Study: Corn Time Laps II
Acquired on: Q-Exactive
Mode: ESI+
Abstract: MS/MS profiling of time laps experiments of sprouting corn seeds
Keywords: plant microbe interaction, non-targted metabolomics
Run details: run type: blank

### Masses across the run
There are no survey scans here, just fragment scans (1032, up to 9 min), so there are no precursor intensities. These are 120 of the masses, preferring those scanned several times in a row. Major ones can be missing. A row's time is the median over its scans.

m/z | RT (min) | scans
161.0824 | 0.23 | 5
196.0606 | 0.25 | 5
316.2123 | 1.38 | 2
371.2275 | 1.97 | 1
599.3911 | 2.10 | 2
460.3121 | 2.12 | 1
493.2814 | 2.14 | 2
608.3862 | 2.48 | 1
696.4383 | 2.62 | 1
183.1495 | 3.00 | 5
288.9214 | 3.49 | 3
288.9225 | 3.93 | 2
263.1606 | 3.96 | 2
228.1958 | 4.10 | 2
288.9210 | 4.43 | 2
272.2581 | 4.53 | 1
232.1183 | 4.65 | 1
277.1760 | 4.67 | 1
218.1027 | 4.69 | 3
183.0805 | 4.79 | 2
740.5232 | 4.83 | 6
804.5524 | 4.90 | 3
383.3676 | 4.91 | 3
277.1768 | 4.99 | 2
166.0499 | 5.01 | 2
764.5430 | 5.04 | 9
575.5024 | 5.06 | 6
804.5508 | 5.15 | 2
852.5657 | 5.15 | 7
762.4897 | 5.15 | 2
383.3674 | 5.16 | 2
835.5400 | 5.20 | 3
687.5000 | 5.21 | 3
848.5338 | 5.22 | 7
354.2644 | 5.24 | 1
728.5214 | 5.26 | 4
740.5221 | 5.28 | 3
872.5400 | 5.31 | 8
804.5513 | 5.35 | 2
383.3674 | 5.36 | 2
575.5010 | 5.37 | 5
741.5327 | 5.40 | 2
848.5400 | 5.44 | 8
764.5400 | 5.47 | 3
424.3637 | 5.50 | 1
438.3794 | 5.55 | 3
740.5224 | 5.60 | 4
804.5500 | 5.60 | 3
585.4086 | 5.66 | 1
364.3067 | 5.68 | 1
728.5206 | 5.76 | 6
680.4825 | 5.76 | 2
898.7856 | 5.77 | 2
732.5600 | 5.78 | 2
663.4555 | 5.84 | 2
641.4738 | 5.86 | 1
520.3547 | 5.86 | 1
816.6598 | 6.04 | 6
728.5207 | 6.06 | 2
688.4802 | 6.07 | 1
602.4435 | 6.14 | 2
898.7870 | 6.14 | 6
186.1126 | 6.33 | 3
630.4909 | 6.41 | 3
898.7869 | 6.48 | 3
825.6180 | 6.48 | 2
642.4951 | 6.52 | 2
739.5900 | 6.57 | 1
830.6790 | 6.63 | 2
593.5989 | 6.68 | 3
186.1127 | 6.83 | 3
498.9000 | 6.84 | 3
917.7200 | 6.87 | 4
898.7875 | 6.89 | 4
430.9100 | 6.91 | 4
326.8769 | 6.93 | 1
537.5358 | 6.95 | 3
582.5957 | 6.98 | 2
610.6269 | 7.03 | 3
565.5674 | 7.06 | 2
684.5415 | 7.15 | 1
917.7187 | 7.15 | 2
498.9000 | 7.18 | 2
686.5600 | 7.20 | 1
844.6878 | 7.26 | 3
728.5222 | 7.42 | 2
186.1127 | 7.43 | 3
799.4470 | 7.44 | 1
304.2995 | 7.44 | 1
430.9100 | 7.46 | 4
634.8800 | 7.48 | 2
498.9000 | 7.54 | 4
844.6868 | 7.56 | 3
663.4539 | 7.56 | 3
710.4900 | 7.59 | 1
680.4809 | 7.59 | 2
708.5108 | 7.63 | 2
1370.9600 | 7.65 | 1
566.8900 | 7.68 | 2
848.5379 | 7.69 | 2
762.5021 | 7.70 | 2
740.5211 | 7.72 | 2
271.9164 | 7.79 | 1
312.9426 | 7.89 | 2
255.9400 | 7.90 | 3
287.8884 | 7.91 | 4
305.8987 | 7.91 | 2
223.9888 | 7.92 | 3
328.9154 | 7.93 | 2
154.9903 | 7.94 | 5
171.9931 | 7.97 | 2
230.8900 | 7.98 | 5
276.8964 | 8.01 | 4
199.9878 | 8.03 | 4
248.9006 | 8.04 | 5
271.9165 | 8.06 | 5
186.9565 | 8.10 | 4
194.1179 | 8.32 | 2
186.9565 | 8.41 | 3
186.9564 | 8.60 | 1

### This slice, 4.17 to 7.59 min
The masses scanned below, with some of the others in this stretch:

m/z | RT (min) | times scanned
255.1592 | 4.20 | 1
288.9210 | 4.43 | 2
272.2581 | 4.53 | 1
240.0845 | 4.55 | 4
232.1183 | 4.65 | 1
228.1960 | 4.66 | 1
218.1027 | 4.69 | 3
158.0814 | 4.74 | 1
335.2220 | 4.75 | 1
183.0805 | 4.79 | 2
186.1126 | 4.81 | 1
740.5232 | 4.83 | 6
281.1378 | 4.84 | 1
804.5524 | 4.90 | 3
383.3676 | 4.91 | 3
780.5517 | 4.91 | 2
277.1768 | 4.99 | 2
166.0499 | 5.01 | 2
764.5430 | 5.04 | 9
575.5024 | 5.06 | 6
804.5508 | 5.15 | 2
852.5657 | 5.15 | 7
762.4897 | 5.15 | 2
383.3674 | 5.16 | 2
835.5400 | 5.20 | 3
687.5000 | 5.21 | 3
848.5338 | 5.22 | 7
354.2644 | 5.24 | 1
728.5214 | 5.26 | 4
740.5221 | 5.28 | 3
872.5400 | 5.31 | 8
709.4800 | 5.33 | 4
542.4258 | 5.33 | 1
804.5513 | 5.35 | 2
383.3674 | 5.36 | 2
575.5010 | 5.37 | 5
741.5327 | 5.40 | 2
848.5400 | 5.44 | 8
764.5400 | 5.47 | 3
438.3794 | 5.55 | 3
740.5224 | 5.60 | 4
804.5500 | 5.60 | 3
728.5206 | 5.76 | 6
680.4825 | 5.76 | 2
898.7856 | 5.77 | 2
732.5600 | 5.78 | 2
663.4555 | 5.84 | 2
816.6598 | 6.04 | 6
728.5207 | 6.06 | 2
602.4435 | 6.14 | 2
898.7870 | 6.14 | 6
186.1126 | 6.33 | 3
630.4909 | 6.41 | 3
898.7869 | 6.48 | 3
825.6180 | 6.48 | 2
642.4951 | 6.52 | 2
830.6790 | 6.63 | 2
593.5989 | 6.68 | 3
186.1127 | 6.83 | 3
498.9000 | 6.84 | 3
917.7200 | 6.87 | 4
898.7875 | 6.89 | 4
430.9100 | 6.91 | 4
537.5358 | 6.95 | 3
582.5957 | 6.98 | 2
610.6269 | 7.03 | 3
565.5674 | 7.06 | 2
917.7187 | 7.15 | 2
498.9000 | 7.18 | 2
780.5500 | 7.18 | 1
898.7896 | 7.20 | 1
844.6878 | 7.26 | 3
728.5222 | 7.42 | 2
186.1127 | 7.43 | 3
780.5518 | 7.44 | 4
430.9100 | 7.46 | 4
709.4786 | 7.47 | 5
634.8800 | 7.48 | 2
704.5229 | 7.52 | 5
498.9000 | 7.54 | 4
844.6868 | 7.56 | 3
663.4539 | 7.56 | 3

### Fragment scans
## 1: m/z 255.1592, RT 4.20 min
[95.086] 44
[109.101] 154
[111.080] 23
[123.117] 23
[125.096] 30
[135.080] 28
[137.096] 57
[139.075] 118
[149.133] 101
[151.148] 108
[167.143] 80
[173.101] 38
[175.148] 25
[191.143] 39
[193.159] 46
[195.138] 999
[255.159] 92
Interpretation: Ion C14H23O4+, likely [M+H]+ of C14H22O4; structure open.
Annotated peaks:
  255.159 = C14H23O4+ precursor
  195.138 = C12H19O2+
  193.159 = C13H21O+
  167.143 = C11H19O+
  151.148 = C11H19+
  149.133 = C11H17+
  139.075 = C8H11O2+
  137.096 = C9H13O+
  109.101 = C8H13+
  95.086 = C7H11+

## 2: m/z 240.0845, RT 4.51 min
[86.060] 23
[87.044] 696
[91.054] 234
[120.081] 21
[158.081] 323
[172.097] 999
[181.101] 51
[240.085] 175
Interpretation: Ion C9H15NNaO5+, likely [M+Na]+ of C9H15NO5; structure open. Likely class: Carboxylic acids and derivatives. This ion alone may not settle the call.
Annotated peaks:
  240.085 = C9H15NNaO5+ precursor
  172.097 = C8H14NO3+
  158.081 = C7H12NO3+
  91.054 = C7H7+
  87.044 = C4H7O2+

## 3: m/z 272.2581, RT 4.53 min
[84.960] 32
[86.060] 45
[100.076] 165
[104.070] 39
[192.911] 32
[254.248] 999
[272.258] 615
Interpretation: Ion C16H34NO2+, likely [M+H]+ of C16H33NO2; structure open.
Annotated peaks:
  272.258 = C16H34NO2+ precursor
  254.248 = C16H32NO+
  100.076 = C5H10NO+
  86.060 = C4H8NO+
Structure candidates for C16H33NO2 [M+H]+, most likely first:
  CCCCCCCCCCCCN1CCOC(O)C1 (in silico) (0.11)
  something else (0.89)

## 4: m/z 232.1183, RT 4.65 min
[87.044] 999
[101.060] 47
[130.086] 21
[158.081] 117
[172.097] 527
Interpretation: Ion C10H18NO5+, likely [M+H]+ of C10H17NO5; structure open. Likely class: Carboxylic acids and derivatives.
Annotated peaks:
  172.097 = C8H14NO3+
  158.081 = C7H12NO3+
  101.060 = C5H9O2+
  87.044 = C4H7O2+
Structure candidates for C10H17NO5 [M+H]+, most likely first:
  2-[acetyl(2-acetyloxyethyl)amino]ethyl acetate, CC(=O)OCCN(CCOC(C)=O)C(C)=O (0.51)
  something else (0.49)

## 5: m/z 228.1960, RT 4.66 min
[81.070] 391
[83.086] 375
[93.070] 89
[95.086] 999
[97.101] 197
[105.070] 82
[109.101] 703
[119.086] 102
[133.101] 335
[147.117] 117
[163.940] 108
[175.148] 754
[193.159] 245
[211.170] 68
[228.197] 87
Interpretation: The ion is C13H26NO2+. Likely class: Fatty Acyls.
Annotated peaks:
  228.197 = C13H26NO2+ precursor
  211.170 = C13H23O2+
  193.159 = C13H21O+
  175.148 = C13H19+
  147.117 = C11H15+
  133.101 = C10H13+
  119.086 = C9H11+
  109.101 = C8H13+
  105.070 = C8H9+
  97.101 = C7H13+
  95.086 = C7H11+
  93.070 = C7H9+
  83.086 = C6H11+
  81.070 = C6H9+

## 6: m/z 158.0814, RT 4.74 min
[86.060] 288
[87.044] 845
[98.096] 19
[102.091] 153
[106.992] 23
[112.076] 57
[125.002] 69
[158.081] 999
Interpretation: Ion formula probably C7H12NO3+.
Annotated peaks:
  158.081 = C7H12NO3+ precursor
  112.076 = C6H10NO+
  102.091 = C5H12NO+
  87.044 = C4H7O2+
  86.060 = C4H8NO+

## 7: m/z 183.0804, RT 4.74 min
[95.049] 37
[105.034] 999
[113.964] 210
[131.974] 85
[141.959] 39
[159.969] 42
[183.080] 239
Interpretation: Best structure, with high confidence: Benzophenone, O=C(c1ccccc1)c1ccccc1 (C13H10O, [M+H]+). Likely class: Benzene and substituted derivatives.
Annotated peaks:
  183.080 = C13H11O+ precursor
  105.034 = C7H5O+ benzoyl
Structure candidates for C13H10O [M+H]+, most likely first:
  Benzophenone, O=C(c1ccccc1)c1ccccc1 (0.94)
  something else (0.06)

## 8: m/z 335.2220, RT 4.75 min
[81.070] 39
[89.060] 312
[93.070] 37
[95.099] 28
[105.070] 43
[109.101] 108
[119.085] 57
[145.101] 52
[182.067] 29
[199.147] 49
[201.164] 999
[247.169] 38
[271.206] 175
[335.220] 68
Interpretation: Ion C20H31O4+, likely [M+H]+ of C20H30O4; structure open.
Annotated peaks:
  335.220 = C20H31O4+ precursor
  271.206 = C19H27O+
  201.164 = C15H21+
  145.101 = C11H13+
  119.085 = C9H11+
  109.101 = C8H13+
  105.070 = C8H9+
Structure candidates for C20H30O4 [M+H]+, most likely first:
  CC(C)C1(O)C=C2C(=O)CC3C(C)(C(=O)O)CCCC3(C)C2CC1 (0.08)
  CC1(C(=O)O)CCCC2(C)C3CC4OC(C)(C)C4(O)C=C3CCC12 (0.04)
  something else (0.88)

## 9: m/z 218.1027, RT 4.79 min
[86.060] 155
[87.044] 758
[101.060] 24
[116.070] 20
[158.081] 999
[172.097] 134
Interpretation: Ion C9H16NO5+, likely [M+H]+ of C9H15NO5; structure open. Likely class: Carboxylic acids and derivatives.
Annotated peaks:
  172.097 = C8H14NO3+
  158.081 = C7H12NO3+
  87.044 = C4H7O2+
  86.060 = C4H8NO+

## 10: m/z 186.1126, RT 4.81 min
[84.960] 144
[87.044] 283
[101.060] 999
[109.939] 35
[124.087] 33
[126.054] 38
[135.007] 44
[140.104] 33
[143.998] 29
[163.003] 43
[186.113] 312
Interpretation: The ion is C9H16NO3+.
Annotated peaks:
  186.113 = C9H16NO3+ precursor
  101.060 = C5H9O2+
  87.044 = C4H7O2+

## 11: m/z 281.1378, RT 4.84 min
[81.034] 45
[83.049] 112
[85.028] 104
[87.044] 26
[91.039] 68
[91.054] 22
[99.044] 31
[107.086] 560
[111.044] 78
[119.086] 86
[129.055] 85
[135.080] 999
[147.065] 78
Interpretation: The ion is C15H21O5+.
Annotated peaks:
  147.065 = C6H11O4+
  135.080 = C9H11O+
  129.055 = C6H9O3+
  119.086 = C9H11+
  111.044 = C6H7O2+
  107.086 = C8H11+
  91.039 = C3H7O3+
  85.028 = C4H5O2+
  83.049 = C5H7O+
  81.034 = C5H5O+
Structure candidates for C15H22O6 [M+H-H2O]+, most likely first:
  Cc1ccc(C2OC(CO)C(O)C(C(O)CO)O2)cc1C (0.09)
  Cc1ccc(C2OCC(O)C(C(O)C(O)CO)O2)c(C)c1 (0.05)
  something else (0.86)

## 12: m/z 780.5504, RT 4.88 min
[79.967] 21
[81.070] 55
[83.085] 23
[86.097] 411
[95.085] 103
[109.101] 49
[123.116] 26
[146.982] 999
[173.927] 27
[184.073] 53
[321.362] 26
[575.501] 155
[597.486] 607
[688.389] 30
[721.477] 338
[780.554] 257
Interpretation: Ion C42H80NNaO8P+, likely [M+Na]+ of C42H80NO8P; structure open. Likely class: Glycerophospholipids.
Annotated peaks:
  780.554 = C42H80NNaO8P+ precursor
  721.477 = C39H71NaO8P+
  146.982 = C2H5NaO4P+
  109.101 = C8H13+
  95.085 = C7H11+
  86.097 = C5H12N+
  81.070 = C6H9+

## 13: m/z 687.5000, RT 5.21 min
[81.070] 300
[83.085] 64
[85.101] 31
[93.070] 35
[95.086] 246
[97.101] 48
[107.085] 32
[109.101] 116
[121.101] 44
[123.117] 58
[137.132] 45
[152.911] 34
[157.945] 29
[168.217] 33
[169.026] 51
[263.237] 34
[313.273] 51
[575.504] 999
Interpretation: Ion C38H72O8P+, likely [M+H]+ of C38H71O8P; structure open. Likely class: Glycerophospholipids.
Annotated peaks:
  575.504 = C37H67O4+
  313.273 = C19H37O3+
  169.026 = C4H10O5P+
  137.132 = C10H17+
  123.117 = C9H15+
  121.101 = C9H13+
  109.101 = C8H13+
  97.101 = C7H13+
  95.086 = C7H11+
  83.085 = C6H11+
  81.070 = C6H9+

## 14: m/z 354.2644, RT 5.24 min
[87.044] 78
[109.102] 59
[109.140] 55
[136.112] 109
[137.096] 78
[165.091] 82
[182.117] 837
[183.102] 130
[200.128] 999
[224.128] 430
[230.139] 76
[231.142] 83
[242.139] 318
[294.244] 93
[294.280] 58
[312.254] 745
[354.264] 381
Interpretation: The ion is C20H36NO4+.
Annotated peaks:
  354.264 = C20H36NO4+ precursor
  312.254 = C18H34NO3+
  242.139 = C12H20NO4+
  230.139 = C11H20NO4+
  224.128 = C12H18NO3+
  200.128 = C10H18NO3+
  183.102 = C10H15O3+
  182.117 = C10H16NO2+
  165.091 = C10H13O2+
  137.096 = C9H13O+
  136.112 = C9H14N+
  109.102 = C8H13+
  87.044 = C4H7O2+

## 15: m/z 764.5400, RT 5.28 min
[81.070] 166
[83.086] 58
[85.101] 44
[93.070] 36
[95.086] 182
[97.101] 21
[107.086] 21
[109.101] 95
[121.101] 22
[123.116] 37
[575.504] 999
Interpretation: [M+NH4]+ of PG 34:2, C40H75O10P (rule-based lipid annotation).
Annotated peaks:
  575.504 = C37H67O4+
  109.101 = C8H13+
  95.086 = C7H11+
  85.101 = C6H13+
  83.086 = C6H11+
  81.070 = C6H9+

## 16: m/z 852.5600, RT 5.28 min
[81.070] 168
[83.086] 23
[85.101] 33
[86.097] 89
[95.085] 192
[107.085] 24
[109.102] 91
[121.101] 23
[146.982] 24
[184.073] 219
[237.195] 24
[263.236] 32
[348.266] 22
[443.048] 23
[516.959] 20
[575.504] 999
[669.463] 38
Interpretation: The ion is C43H83NO13P+. Likely class: Glycerophospholipids.
Annotated peaks:
  575.504 = C37H67O4+
  184.073 = C5H15NO4P+
  109.102 = C8H13+
  95.085 = C7H11+
  81.070 = C6H9+

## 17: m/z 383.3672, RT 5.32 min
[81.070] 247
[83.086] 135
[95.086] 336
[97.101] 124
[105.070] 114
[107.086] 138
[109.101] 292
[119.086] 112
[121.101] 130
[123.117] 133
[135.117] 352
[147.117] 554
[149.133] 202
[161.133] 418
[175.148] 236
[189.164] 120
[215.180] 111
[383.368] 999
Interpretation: The ion is C28H47+. Likely class: Steroids and steroid derivatives.
Annotated peaks:
  383.368 = C28H47+ precursor
  215.180 = C16H23+
  189.164 = C14H21+
  175.148 = C13H19+
  161.133 = C12H17+
  149.133 = C11H17+
  147.117 = C11H15+
  135.117 = C10H15+
  123.117 = C9H15+
  121.101 = C9H13+
  119.086 = C9H11+
  109.101 = C8H13+
  107.086 = C8H11+
  105.070 = C8H9+
  97.101 = C7H13+
  95.086 = C7H11+
  83.086 = C6H11+
  81.070 = C6H9+
Structure candidates, most likely first:
  Campesterol, CC(C)C(C)CCC(C)C1CCC2C3CC=C4CC(O)CCC4(C)C3CCC12C as [M+H-H2O]+ (0.26)
  6alpha-hydroxycampestanol, CC(C)C(C)CCC(C)C1CCC2C3CC(O)C4CC(O)CCC4(C)C3CCC12C as [M+H-2H2O]+ (0.04)
  something else (0.70)

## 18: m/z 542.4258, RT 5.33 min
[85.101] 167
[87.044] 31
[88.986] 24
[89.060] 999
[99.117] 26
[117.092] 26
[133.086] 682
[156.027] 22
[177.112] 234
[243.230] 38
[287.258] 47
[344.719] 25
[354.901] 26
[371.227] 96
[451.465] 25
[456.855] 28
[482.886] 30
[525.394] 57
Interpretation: Ion C27H60NO9+, likely [M+NH4]+ of C27H56O9; structure open. Likely class: Organooxygen compounds.
Annotated peaks:
  371.227 = C16H35O9+
  287.258 = C17H35O3+
  177.112 = C8H17O4+
  133.086 = C6H13O3+
  89.060 = C4H9O2+
  85.101 = C6H13+
Structure candidates for C27H56O9 [M+NH4]+, most likely first:
  CCCCCCCCCCCOCCOCCOCCOCCOCCOCCOCCOCCO (0.18)
  CCCCCCCCCC(C)OCCOCCOCCOCCOCCOCCOCCOCCO (in silico) (0.10)
  CCCCCCCCC(CC)OCCOCCOCCOCCOCCOCCOCCOCCO (in silico) (0.04)
  something else (0.68)

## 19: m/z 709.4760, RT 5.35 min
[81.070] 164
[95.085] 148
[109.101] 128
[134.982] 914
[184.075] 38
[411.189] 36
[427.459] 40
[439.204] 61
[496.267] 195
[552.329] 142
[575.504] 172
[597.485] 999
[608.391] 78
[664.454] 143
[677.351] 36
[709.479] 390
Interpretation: Ion C38H71NaO8P+, likely [M+Na]+ of C38H71O8P; structure open. Likely class: Glycerophospholipids.
Annotated peaks:
  709.479 = C38H71NaO8P+ precursor
  575.504 = C37H67O4+
  134.982 = CH5NaO4P+
  109.101 = C8H13+
  95.085 = C7H11+
  81.070 = C6H9+

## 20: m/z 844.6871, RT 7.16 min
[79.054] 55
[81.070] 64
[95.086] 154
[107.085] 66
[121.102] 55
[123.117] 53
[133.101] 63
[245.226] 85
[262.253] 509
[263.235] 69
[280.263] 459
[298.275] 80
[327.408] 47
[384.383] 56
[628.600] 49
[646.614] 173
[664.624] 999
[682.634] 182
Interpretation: Ion C48H94NO10+, likely [M+H]+ of C48H93NO10; structure open. Likely class: Sphingolipids.
Annotated peaks:
  682.634 = C42H84NO5+
  664.624 = C42H82NO4+
  646.614 = C42H80NO3+
  384.383 = C24H50NO2+
  298.275 = C18H36NO2+
  280.263 = C18H34NO+
  262.253 = C18H32N+
  245.226 = C18H29+
  133.101 = C10H13+
  123.117 = C9H15+
  121.102 = C9H13+
  107.085 = C8H11+
  95.086 = C7H11+
  81.070 = C6H9+
  79.054 = C6H7+

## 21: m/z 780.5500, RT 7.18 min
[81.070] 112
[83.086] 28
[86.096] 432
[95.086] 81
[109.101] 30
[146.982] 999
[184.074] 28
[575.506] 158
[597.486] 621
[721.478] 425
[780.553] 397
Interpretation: Ion C42H80NNaO8P+, likely [M+Na]+ of C42H80NO8P; structure open. Likely class: Glycerophospholipids.
Annotated peaks:
  780.553 = C42H80NNaO8P+ precursor
  721.478 = C39H71NaO8P+
  146.982 = C2H5NaO4P+
  95.086 = C7H11+
  86.096 = C5H12N+
  81.070 = C6H9+

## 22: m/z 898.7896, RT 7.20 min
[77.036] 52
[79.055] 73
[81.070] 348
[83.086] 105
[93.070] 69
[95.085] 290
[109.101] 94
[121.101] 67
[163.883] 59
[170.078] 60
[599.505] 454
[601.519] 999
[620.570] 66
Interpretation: Level 3: TG 54:5 | C57H100O6 | [M+NH4]+.
Annotated peaks:
  601.519 = C39H69O4+
  599.505 = C39H67O4+
  121.101 = C9H13+
  109.101 = C8H13+
  95.085 = C7H11+
  93.070 = C7H9+
  83.086 = C6H11+
  81.070 = C6H9+
  79.055 = C6H7+

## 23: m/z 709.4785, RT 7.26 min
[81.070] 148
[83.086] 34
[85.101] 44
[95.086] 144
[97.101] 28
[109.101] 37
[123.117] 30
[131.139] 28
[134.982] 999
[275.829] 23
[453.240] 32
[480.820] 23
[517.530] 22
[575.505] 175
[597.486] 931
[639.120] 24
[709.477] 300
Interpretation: Ion C38H71NaO8P+, likely [M+Na]+ of C38H71O8P; structure open. Likely class: Glycerophospholipids.
Annotated peaks:
  709.477 = C38H71NaO8P+ precursor
  575.505 = C37H67O4+
  134.982 = CH5NaO4P+
  95.086 = C7H11+
  85.101 = C6H13+
  81.070 = C6H9+

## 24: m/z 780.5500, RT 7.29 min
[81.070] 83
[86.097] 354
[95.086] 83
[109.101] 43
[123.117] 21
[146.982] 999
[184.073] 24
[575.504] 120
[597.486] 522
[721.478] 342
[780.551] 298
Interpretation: Ion C42H80NNaO8P+, likely [M+Na]+ of C42H80NO8P; structure open. Likely class: Glycerophospholipids.
Annotated peaks:
  780.551 = C42H80NNaO8P+ precursor
  721.478 = C39H71NaO8P+
  575.504 = C37H67O4+
  146.982 = C2H5NaO4P+
  109.101 = C8H13+
  95.086 = C7H11+
  86.097 = C5H12N+
  81.070 = C6H9+

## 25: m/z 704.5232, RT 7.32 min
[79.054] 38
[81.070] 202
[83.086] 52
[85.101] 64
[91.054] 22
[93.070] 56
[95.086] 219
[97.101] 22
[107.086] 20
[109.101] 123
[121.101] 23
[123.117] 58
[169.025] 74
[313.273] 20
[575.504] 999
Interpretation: The ion is C38H75NO8P+. Likely class: Glycerophospholipids.
Annotated peaks:
  575.504 = C37H67O4+
  169.025 = C4H10O5P+
  123.117 = C9H15+
  109.101 = C8H13+
  95.086 = C7H11+
  93.070 = C7H9+
  85.101 = C6H13+
  83.086 = C6H11+
  81.070 = C6H9+

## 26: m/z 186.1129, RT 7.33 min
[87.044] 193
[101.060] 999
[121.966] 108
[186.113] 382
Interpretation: The ion is C9H16NO3+.
Annotated peaks:
  186.113 = C9H16NO3+ precursor
  101.060 = C5H9O2+
  87.044 = C4H7O2+

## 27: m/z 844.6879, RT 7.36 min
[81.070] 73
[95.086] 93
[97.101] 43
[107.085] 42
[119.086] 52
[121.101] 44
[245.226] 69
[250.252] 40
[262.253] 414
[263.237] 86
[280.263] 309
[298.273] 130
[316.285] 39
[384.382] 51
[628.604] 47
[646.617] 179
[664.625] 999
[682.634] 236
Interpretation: Ion C48H94NO10+, likely [M+H]+ of C48H93NO10; structure open. Likely class: Sphingolipids.
Annotated peaks:
  682.634 = C42H84NO5+
  664.625 = C42H82NO4+
  384.382 = C24H50NO2+
  298.273 = C18H36NO2+
  280.263 = C18H34NO+
  263.237 = C18H31O+
  262.253 = C18H32N+
  245.226 = C18H29+
  121.101 = C9H13+
  119.086 = C9H11+
  107.085 = C8H11+
  97.101 = C7H13+
  95.086 = C7H11+
  81.070 = C6H9+

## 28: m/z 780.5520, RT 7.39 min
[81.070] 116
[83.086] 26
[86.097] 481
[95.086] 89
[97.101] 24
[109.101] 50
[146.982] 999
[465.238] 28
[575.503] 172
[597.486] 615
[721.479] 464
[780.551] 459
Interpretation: Ion C42H80NNaO8P+, likely [M+Na]+ of C42H80NO8P; structure open. Likely class: Glycerophospholipids.
Annotated peaks:
  780.551 = C42H80NNaO8P+ precursor
  721.479 = C39H71NaO8P+
  146.982 = C2H5NaO4P+
  109.101 = C8H13+
  95.086 = C7H11+
  86.097 = C5H12N+
  81.070 = C6H9+

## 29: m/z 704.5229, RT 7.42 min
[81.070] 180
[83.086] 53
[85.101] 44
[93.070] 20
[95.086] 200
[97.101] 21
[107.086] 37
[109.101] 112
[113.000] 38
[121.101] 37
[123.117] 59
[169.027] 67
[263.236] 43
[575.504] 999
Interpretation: The ion is C38H75NO8P+. Likely class: Glycerophospholipids.
Annotated peaks:
  575.504 = C37H67O4+
  263.236 = C18H31O+
  169.027 = C4H10O5P+
  123.117 = C9H15+
  109.101 = C8H13+
  95.086 = C7H11+
  85.101 = C6H13+
  83.086 = C6H11+
  81.070 = C6H9+

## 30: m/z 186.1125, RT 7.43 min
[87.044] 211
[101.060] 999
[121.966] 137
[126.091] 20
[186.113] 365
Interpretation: The ion is C9H16NO3+.
Annotated peaks:
  186.113 = C9H16NO3+ precursor
  101.060 = C5H9O2+
  87.044 = C4H7O2+

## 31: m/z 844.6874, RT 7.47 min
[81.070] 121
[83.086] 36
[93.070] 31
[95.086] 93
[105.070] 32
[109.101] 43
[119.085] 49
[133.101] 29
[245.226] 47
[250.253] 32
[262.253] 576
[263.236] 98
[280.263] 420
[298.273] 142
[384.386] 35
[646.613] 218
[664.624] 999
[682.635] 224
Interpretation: Ion C48H94NO10+, likely [M+H]+ of C48H93NO10; structure open. Likely class: Sphingolipids.
Annotated peaks:
  682.635 = C42H84NO5+
  664.624 = C42H82NO4+
  646.613 = C42H80NO3+
  298.273 = C18H36NO2+
  280.263 = C18H34NO+
  263.236 = C18H31O+
  262.253 = C18H32N+
  245.226 = C18H29+
  119.085 = C9H11+
  109.101 = C8H13+
  95.086 = C7H11+
  81.070 = C6H9+

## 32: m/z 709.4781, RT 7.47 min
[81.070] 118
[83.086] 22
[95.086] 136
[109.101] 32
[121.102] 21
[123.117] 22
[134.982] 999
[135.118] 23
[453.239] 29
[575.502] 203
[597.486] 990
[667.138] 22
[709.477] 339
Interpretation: Ion C38H71NaO8P+, likely [M+Na]+ of C38H71O8P; structure open. Likely class: Glycerophospholipids.
Annotated peaks:
  709.477 = C38H71NaO8P+ precursor
  134.982 = CH5NaO4P+
  95.086 = C7H11+
  81.070 = C6H9+

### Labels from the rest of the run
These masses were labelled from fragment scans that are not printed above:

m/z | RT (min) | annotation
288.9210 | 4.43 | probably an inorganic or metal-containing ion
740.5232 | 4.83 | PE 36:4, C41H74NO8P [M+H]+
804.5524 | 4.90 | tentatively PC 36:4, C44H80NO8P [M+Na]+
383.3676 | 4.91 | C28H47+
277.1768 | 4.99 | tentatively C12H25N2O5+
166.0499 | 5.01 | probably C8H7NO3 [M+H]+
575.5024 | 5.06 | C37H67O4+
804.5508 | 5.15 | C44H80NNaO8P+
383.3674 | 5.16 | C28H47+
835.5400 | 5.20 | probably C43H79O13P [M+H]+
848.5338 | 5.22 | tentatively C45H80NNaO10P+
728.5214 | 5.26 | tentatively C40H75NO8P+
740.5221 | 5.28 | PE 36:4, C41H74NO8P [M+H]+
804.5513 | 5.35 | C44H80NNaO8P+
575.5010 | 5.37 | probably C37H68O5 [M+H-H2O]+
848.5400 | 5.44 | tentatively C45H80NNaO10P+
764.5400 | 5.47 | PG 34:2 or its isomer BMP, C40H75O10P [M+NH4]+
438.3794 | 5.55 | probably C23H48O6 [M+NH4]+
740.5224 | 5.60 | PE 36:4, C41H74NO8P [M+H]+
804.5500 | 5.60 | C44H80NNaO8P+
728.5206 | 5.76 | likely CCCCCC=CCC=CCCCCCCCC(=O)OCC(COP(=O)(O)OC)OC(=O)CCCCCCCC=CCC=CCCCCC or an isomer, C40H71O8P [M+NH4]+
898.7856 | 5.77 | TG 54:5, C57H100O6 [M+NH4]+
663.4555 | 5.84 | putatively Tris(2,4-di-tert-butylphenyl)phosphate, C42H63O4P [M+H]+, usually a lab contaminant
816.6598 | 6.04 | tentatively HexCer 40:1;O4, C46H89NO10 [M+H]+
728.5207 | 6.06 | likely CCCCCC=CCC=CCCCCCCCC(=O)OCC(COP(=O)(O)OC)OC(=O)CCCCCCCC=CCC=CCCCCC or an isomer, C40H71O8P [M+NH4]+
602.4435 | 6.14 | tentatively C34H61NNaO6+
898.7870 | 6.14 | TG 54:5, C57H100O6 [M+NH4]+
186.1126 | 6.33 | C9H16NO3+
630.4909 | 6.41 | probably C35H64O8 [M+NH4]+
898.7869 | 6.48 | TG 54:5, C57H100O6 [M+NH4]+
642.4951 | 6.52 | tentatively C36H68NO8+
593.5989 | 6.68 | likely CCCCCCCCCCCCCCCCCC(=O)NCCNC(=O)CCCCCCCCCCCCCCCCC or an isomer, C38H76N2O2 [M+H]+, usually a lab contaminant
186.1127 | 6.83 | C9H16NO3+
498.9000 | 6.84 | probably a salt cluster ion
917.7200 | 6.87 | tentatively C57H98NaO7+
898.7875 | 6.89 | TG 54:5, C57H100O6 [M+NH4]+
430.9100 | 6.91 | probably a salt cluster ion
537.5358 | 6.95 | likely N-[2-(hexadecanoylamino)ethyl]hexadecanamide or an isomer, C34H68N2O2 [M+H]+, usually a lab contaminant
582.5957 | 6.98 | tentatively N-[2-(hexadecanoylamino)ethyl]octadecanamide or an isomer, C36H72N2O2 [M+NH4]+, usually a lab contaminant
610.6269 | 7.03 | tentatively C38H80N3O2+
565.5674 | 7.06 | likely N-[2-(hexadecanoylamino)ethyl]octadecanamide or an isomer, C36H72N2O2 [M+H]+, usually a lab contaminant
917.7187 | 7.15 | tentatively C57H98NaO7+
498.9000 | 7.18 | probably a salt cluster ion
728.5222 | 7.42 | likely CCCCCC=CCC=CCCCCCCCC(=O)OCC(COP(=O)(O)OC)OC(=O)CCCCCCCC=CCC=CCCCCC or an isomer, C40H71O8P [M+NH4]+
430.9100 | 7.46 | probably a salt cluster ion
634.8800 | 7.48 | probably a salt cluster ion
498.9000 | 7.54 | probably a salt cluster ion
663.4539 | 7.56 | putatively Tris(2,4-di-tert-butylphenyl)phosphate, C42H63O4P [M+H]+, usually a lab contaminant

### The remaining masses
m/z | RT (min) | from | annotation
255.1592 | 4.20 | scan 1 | probably C14H22O4 [M+H]+
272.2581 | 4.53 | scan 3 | probably C16H33NO2 [M+H]+
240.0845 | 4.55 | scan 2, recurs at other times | probably C9H15NO5 [M+Na]+ (perhaps background, or a peak's tail)
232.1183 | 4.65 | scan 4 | probably C10H17NO5 [M+H]+
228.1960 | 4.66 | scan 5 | C13H26NO2+
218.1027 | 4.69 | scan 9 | probably C9H15NO5 [M+H]+
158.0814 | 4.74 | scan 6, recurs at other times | tentatively C7H12NO3+ (perhaps background, or a peak's tail)
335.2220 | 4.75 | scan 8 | probably C20H30O4 [M+H]+
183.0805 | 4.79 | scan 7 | Benzophenone, C13H10O [M+H]+, usually a lab contaminant
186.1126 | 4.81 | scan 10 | C9H16NO3+
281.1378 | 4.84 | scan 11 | C15H21O5+
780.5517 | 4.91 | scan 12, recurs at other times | probably C42H80NO8P [M+Na]+ (perhaps background, or a peak's tail)
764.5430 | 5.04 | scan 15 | PG 34:2 or its isomer BMP, C40H75O10P [M+NH4]+
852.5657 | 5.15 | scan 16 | C43H83NO13P+
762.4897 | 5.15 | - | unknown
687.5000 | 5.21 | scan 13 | probably C38H71O8P [M+H]+
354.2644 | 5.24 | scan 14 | C20H36NO4+
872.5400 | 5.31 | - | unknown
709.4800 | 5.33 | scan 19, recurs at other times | probably C38H71O8P [M+Na]+ (perhaps background, or a peak's tail)
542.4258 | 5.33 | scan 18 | probably C27H56O9 [M+NH4]+
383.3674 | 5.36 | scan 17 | C28H47+
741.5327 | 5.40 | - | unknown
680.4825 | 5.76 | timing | probably [M+NH4]+ of the molecule that gives 663.4555 (putatively Tris(2,4-di-tert-butylphenyl)phosphate), usually a lab contaminant
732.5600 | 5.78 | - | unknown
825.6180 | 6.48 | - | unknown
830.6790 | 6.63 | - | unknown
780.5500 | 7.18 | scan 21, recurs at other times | probably C42H80NO8P [M+Na]+ (perhaps background, or a peak's tail)
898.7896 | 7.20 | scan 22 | TG 54:5, C57H100O6 [M+NH4]+
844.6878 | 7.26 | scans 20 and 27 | probably C48H93NO10 [M+H]+
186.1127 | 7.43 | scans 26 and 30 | C9H16NO3+
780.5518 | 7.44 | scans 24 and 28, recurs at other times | probably C42H80NO8P [M+Na]+ (perhaps background, or a peak's tail)
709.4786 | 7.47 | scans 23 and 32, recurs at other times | probably C38H71O8P [M+Na]+ (perhaps background, or a peak's tail)
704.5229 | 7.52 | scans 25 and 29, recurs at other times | C38H75NO8P+ (perhaps background, or a peak's tail)
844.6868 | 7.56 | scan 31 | probably C48H93NO10 [M+H]+

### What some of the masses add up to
- At 5.84 min, 2 masses probably come from one molecule, putatively Tris(2,4-di-tert-butylphenyl)phosphate (C42H63O4P), usually a lab contaminant: 663.4555 [M+H]+ and 680.4825 [M+NH4]+.